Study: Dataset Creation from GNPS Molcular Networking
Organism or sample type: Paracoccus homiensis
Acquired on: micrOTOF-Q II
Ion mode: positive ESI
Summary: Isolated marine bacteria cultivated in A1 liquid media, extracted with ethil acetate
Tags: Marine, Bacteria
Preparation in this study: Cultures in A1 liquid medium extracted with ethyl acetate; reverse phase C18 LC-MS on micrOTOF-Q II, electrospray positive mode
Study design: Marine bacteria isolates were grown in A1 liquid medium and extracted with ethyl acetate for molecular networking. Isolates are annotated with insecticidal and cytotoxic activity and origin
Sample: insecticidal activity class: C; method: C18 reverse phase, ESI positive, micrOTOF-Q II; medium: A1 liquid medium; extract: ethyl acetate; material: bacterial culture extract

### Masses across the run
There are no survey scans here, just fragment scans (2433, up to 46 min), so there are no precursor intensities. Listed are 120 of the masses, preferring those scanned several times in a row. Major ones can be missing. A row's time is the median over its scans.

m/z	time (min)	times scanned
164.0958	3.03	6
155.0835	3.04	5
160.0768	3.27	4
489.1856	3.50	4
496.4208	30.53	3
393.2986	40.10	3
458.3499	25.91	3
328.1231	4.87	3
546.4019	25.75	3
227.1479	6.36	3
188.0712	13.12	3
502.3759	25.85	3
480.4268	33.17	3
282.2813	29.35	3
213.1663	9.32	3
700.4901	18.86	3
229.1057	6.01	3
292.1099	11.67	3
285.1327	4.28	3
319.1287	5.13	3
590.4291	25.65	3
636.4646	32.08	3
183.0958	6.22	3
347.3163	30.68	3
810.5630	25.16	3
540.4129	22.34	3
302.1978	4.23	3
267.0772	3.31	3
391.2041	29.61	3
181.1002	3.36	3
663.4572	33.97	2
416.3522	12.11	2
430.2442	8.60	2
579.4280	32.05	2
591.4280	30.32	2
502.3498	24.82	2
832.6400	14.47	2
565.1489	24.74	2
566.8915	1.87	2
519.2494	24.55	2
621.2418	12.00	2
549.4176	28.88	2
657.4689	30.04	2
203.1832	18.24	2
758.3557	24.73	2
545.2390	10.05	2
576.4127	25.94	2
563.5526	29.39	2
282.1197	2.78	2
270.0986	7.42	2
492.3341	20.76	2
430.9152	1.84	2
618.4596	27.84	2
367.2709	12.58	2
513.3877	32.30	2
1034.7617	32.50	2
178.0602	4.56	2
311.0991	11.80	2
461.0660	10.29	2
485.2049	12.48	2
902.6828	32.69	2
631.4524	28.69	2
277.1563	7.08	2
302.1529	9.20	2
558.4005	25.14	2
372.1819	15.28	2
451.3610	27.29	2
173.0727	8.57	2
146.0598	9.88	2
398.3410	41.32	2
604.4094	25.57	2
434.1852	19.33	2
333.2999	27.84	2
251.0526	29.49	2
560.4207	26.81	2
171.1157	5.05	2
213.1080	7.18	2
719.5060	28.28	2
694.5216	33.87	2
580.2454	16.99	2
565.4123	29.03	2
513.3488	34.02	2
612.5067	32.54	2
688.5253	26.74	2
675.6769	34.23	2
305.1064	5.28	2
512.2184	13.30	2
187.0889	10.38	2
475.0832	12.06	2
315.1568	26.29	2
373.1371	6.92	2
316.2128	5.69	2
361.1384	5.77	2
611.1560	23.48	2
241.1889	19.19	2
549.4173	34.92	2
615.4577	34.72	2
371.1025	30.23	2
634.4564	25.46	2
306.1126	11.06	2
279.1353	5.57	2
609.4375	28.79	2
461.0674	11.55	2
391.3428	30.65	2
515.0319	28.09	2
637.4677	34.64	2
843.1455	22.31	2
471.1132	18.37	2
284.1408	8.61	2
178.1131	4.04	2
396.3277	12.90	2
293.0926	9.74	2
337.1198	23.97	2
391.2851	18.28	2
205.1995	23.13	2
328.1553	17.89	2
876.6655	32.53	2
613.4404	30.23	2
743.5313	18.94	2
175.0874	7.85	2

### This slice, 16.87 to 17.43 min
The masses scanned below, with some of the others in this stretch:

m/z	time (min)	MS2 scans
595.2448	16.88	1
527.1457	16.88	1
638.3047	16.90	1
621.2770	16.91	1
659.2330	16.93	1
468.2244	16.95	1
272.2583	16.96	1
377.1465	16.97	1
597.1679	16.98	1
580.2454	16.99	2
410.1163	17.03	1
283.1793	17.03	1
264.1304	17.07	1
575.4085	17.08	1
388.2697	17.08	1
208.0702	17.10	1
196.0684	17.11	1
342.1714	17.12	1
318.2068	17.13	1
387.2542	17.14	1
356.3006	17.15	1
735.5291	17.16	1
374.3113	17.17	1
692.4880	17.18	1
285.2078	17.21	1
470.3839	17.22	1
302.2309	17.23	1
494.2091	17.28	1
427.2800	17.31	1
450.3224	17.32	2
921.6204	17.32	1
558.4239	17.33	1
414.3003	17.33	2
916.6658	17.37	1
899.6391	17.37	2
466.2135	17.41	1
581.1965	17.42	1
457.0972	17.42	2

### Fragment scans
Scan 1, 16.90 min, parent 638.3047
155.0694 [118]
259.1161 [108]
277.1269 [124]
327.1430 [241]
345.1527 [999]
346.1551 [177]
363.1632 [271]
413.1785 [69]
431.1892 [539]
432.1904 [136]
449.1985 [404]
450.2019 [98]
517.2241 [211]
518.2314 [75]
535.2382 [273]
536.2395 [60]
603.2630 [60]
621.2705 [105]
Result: Likely CC(O)CC(=O)OC(C)CC(=O)OC(C)CC(=O)OC(C)CC(=O)OC(C)CC(=O)OC(C)CC(=O)OC(C)CC(=O)O (C28H44O15, [M+NH4]+). Likely class: Carboxylic acids and derivatives.
Assigned peaks:
621.2705 C28H45O15+ (loss of NH3)
603.2630 C28H43O14+ (loss of H2O + NH3)
535.2382 C24H39O13+
517.2241 C24H37O12+
449.1985 C20H33O11+
431.1892 C20H31O10+
413.1785 C20H29O9+
363.1632 C16H27O9+
345.1527 C16H25O8+
327.1430 C16H23O7+
277.1269 C12H21O7+
259.1161 C12H19O6+
155.0694 C8H11O3+
Chance of each structure for C28H44O15 [M+NH4]+:
CC(O)CC(=O)OC(C)CC(=O)OC(C)CC(=O)OC(C)CC(=O)OC(C)CC(=O)OC(C)CC(=O)OC(C)CC(=O)O: 0.74
none of these: 0.26

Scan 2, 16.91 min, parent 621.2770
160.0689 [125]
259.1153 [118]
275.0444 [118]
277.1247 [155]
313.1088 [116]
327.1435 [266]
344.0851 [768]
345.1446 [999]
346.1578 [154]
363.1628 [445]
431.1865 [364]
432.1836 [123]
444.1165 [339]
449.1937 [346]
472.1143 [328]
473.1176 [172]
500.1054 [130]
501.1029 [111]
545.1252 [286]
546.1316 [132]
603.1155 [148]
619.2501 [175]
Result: Comes out with scan 1, and the two masses fit one molecule, C28H44O15, as [M+NH4]+ there and [M+H]+ here. That would make the ion C28H45O15+.

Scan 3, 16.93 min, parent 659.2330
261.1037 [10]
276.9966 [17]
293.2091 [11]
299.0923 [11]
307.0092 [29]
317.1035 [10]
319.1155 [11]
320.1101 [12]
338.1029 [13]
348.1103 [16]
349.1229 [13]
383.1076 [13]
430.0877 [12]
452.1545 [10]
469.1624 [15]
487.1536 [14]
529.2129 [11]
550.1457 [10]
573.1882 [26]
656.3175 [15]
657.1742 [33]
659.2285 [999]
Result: Appears at about the same time as scan 1, and the two masses fit one molecule, C28H44O15, as [M+NH4]+ there and [M+K]+ here. So this ion is probably C28H44KO15+.

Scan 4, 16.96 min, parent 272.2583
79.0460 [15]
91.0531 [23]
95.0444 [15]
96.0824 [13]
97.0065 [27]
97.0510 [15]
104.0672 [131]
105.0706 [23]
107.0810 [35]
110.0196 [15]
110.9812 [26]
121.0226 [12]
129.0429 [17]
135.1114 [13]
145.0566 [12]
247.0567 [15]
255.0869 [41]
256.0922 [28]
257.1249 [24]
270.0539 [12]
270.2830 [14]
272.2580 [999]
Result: Best ion formula, uncertain: C16H34NO2+.

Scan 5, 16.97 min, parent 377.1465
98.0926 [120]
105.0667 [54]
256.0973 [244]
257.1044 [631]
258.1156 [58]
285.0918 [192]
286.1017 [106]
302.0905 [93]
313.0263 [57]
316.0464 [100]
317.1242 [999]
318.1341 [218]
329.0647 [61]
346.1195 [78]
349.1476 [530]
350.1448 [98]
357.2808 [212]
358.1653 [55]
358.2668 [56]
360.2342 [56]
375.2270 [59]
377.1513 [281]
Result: Neutral losses: CO to 349.1476, C2H4O2 to 317.1242. Ranked ion formulas (unconfirmed): C17H21N4O6+ 0.11.

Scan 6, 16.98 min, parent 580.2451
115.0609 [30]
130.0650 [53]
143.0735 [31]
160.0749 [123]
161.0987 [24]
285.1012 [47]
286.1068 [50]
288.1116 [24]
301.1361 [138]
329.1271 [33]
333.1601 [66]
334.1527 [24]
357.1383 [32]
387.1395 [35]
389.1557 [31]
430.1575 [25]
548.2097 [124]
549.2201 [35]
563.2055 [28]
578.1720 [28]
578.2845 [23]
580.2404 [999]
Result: Low-mass fragments fit 130.0650 C9H8N+.

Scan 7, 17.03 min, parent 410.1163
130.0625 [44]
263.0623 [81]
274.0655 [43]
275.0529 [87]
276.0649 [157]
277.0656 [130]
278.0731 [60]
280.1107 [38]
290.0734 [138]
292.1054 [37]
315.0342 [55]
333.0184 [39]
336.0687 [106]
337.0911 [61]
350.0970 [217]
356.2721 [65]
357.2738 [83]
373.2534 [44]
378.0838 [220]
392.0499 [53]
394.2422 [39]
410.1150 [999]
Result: Neutral losses: C5H8O4 to 278.0731.

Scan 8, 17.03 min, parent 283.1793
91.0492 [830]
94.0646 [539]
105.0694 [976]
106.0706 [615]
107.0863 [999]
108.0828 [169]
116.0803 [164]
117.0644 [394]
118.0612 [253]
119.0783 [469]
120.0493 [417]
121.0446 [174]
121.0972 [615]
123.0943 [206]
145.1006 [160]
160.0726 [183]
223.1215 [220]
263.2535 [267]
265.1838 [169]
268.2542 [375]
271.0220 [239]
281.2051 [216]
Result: Low-mass fragments fit 145.1006 C11H13+, 105.0694 C8H9+, 94.0646 C6H8N+.

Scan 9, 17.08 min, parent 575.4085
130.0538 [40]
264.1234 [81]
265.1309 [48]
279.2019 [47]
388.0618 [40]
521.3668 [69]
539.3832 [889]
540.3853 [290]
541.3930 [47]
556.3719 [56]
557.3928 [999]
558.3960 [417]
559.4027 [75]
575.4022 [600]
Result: Neutral losses: H2O to 557.3928, 2 H2O to 539.3832.

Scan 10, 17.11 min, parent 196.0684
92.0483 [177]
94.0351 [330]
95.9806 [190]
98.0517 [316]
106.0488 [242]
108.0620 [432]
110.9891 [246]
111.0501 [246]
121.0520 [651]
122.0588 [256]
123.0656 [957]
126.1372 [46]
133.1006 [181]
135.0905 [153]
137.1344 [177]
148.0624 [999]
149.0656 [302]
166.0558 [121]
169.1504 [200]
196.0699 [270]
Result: Neutral losses: CH2O to 166.0558. Low-mass fragments fit 106.0488 C3H8NO3+.

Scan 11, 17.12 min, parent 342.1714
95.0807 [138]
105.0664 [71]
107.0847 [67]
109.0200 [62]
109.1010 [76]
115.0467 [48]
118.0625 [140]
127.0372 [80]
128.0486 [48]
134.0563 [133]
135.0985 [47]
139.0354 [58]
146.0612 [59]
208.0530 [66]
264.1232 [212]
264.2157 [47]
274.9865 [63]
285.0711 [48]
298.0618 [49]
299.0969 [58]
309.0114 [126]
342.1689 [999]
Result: Best ion formula, uncertain: C20H24NO4+.

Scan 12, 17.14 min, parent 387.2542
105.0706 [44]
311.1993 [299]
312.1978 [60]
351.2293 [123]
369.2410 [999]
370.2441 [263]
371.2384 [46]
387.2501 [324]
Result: Neutral losses: H2O to 369.2410, 2 H2O to 351.2293.

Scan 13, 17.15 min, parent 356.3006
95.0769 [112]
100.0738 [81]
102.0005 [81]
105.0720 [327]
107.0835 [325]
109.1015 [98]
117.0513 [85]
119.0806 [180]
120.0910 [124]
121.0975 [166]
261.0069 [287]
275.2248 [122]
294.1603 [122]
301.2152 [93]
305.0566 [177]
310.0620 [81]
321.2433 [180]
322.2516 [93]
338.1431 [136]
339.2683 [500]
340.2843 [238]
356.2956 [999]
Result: Low-mass fragments fit 119.0806 C4H11N2O2+, 109.1015 C8H13+.

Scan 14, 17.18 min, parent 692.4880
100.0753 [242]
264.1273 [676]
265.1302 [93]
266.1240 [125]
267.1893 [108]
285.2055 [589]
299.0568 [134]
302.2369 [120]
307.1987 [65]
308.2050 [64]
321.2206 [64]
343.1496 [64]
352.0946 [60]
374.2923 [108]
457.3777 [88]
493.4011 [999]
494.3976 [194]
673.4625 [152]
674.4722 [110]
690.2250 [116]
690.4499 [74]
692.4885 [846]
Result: Neutral losses: H2O to 674.4722. Ranked ion formulas (unconfirmed): C36H71NO9P+ 0.40.

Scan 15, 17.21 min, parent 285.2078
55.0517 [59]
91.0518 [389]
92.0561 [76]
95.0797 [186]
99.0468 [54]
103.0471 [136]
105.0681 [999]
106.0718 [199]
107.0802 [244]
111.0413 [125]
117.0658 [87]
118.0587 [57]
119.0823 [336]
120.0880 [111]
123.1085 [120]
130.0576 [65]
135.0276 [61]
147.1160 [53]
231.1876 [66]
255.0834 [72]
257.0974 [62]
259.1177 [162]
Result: Best ion formula, uncertain: C16H29O4+. Much of the strong signal is not assigned to this ion.

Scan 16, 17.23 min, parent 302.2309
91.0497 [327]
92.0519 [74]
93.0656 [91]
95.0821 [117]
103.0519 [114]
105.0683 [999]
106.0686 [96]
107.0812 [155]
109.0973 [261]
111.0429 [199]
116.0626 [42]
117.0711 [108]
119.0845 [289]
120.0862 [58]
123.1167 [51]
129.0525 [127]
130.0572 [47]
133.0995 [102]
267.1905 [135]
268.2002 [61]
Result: Neutral losses: H2O + NH3 to 267.1905. Low-mass fragments fit 123.1167 C9H15+.

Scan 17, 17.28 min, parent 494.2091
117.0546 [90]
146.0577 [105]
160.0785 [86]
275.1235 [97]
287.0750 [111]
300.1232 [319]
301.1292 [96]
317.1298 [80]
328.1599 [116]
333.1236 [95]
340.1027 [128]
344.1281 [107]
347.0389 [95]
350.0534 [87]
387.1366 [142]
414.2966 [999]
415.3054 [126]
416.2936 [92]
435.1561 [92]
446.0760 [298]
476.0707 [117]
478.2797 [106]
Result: Low-mass fragments fit 117.0546 C5H9O3+.

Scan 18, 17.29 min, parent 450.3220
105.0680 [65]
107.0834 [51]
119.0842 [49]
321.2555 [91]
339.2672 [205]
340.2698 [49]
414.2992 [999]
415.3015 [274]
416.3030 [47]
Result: The ion is C26H44NO5+. Possibly formed in the source.
Assigned peaks:
414.2992 C26H40NO3+ (loss of 2 H2O)
339.2672 C24H35O+
321.2555 C24H33+
119.0842 C9H11+

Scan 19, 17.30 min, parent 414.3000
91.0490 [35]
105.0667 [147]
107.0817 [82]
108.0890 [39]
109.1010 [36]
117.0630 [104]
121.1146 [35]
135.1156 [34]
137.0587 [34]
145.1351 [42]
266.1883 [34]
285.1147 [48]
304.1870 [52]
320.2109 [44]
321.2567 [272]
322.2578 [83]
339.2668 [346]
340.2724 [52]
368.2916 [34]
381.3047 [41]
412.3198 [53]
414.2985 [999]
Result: Best ion formula, uncertain: C26H40NO3+. Possibly formed in the source.

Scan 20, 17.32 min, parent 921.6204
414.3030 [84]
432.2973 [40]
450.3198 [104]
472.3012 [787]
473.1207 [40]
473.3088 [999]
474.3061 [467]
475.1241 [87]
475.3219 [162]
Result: Best ion formula, uncertain: C52H86N2NaO10+.

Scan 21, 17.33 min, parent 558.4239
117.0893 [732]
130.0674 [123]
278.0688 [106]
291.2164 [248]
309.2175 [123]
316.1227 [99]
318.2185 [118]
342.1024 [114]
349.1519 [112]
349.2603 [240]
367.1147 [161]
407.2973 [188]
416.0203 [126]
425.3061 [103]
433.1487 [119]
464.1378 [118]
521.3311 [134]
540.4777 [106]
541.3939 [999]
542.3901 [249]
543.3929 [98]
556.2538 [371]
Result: Neutral losses: NH3 to 541.3939.

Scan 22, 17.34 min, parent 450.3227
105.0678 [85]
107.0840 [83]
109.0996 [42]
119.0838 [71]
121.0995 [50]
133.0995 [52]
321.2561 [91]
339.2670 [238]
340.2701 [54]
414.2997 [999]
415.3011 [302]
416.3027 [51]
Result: The ion is C26H44NO5+. Likely class: Steroids and steroid derivatives. Possibly formed in the source.
Assigned peaks:
414.2997 C26H40NO3+ (loss of 2 H2O)
339.2670 C24H35O+
321.2561 C24H33+
133.0995 C10H13+
121.0995 C9H13+
109.0996 C8H13+
107.0840 C8H11+

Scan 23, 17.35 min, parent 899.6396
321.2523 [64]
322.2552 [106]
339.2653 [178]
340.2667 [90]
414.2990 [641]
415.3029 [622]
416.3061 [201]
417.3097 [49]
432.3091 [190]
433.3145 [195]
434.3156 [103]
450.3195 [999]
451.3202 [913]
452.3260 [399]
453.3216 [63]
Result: The ion is C52H87N2O10+.
Assigned peaks:
451.3202 C30H43O3+
450.3195 C26H44NO5+
434.3156 C30H42O2+•
433.3145 C23H45O7+
432.3091 C26H42NO4+
415.3029 C23H43O6+
414.2990 C26H40NO3+
339.2653 C24H35O+
322.2552 C16H36NO5+
321.2523 C19H33N2O2+

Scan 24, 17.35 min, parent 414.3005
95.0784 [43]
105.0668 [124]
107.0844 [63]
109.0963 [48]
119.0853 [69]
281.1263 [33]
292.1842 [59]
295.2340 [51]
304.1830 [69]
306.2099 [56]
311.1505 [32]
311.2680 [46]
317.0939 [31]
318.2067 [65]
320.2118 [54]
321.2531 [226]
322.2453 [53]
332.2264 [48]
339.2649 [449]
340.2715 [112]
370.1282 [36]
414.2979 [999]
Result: The ion is C26H40NO3+. Possibly formed in the source.

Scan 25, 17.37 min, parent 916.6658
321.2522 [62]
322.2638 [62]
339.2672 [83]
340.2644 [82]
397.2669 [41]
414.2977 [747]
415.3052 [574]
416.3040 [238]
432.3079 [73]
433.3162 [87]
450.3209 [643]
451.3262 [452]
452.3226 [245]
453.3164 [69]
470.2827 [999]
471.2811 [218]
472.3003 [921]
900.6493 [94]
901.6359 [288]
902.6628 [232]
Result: The ion is C52H90N3O10+. Another ion of the same compound would help confirm this.
Assigned peaks:
901.6359 C51H87N3O10+•
471.2811 C27H39N2O5+
451.3262 C23H47O8+
450.3209 C26H44NO5+
432.3079 C26H42NO4+
416.3040 C28H38N3+
415.3052 C23H43O6+
414.2977 C26H40NO3+
397.2669 C21H37N2O5+
339.2672 C24H35O+
321.2522 C19H33N2O2+

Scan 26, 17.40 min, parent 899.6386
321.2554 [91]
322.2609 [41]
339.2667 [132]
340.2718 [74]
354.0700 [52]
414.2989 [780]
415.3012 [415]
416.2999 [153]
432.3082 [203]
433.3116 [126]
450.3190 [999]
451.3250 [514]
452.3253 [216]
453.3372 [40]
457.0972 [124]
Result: The ion is C52H87N2O10+.
Assigned peaks:
451.3250 C23H47O8+
450.3190 C26H44NO5+
433.3116 C23H45O7+
432.3082 C26H42NO4+
416.2999 C22H42NO6+
415.3012 C23H43O6+
414.2989 C26H40NO3+
339.2667 C24H35O+
321.2554 C24H33+

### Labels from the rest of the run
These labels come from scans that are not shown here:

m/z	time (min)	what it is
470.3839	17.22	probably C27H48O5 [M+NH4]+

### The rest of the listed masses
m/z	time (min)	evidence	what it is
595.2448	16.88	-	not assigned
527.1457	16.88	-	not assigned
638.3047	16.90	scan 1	likely CC(O)CC(=O)OC(C)CC(=O)OC(C)CC(=O)OC(C)CC(=O)OC(C)CC(=O)OC(C)CC(=O)OC(C)CC(=O)O, C28H44O15 [M+NH4]+, usually a lab contaminant
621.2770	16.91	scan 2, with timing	probably [M+H]+ of the molecule that gives 638.3047 (C28H44O15), usually a lab contaminant
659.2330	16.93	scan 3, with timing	probably [M+K]+ of the molecule that gives 638.3047 (C28H44O15), usually a lab contaminant
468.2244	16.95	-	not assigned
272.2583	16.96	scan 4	tentatively C16H34NO2+
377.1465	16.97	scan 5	not assigned
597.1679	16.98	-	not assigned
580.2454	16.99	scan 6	not assigned
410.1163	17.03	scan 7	not assigned
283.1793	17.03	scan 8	not assigned
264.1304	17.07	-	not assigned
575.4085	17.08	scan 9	not assigned
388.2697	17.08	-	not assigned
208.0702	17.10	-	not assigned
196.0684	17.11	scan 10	not assigned
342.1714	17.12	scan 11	tentatively C20H24NO4+
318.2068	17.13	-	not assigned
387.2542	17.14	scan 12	not assigned
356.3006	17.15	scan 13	not assigned
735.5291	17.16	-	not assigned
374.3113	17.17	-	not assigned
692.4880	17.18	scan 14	not assigned
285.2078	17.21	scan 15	tentatively C16H29O4+ (the spectrum may be mixed)
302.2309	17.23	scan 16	not assigned
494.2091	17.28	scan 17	not assigned
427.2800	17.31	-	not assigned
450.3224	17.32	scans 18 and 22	C26H44NO5+
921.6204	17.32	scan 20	tentatively C52H86N2NaO10+
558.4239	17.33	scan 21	not assigned
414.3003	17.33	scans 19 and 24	tentatively C26H40NO3+
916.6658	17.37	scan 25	probably C52H90N3O10+
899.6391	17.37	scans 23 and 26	C52H87N2O10+
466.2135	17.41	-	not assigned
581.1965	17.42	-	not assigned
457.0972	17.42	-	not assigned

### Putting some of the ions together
- At 16.90 min, 3 masses probably come from one molecule, likely CC(O)CC(=O)OC(C)CC(=O)OC(C)CC(=O)OC(C)CC(=O)OC(C)CC(=O)OC(C)CC(=O)OC(C)CC(=O)O (C28H44O15), usually a lab contaminant: 638.3047 [M+NH4]+, 621.2770 [M+H]+ and 659.2330 [M+K]+.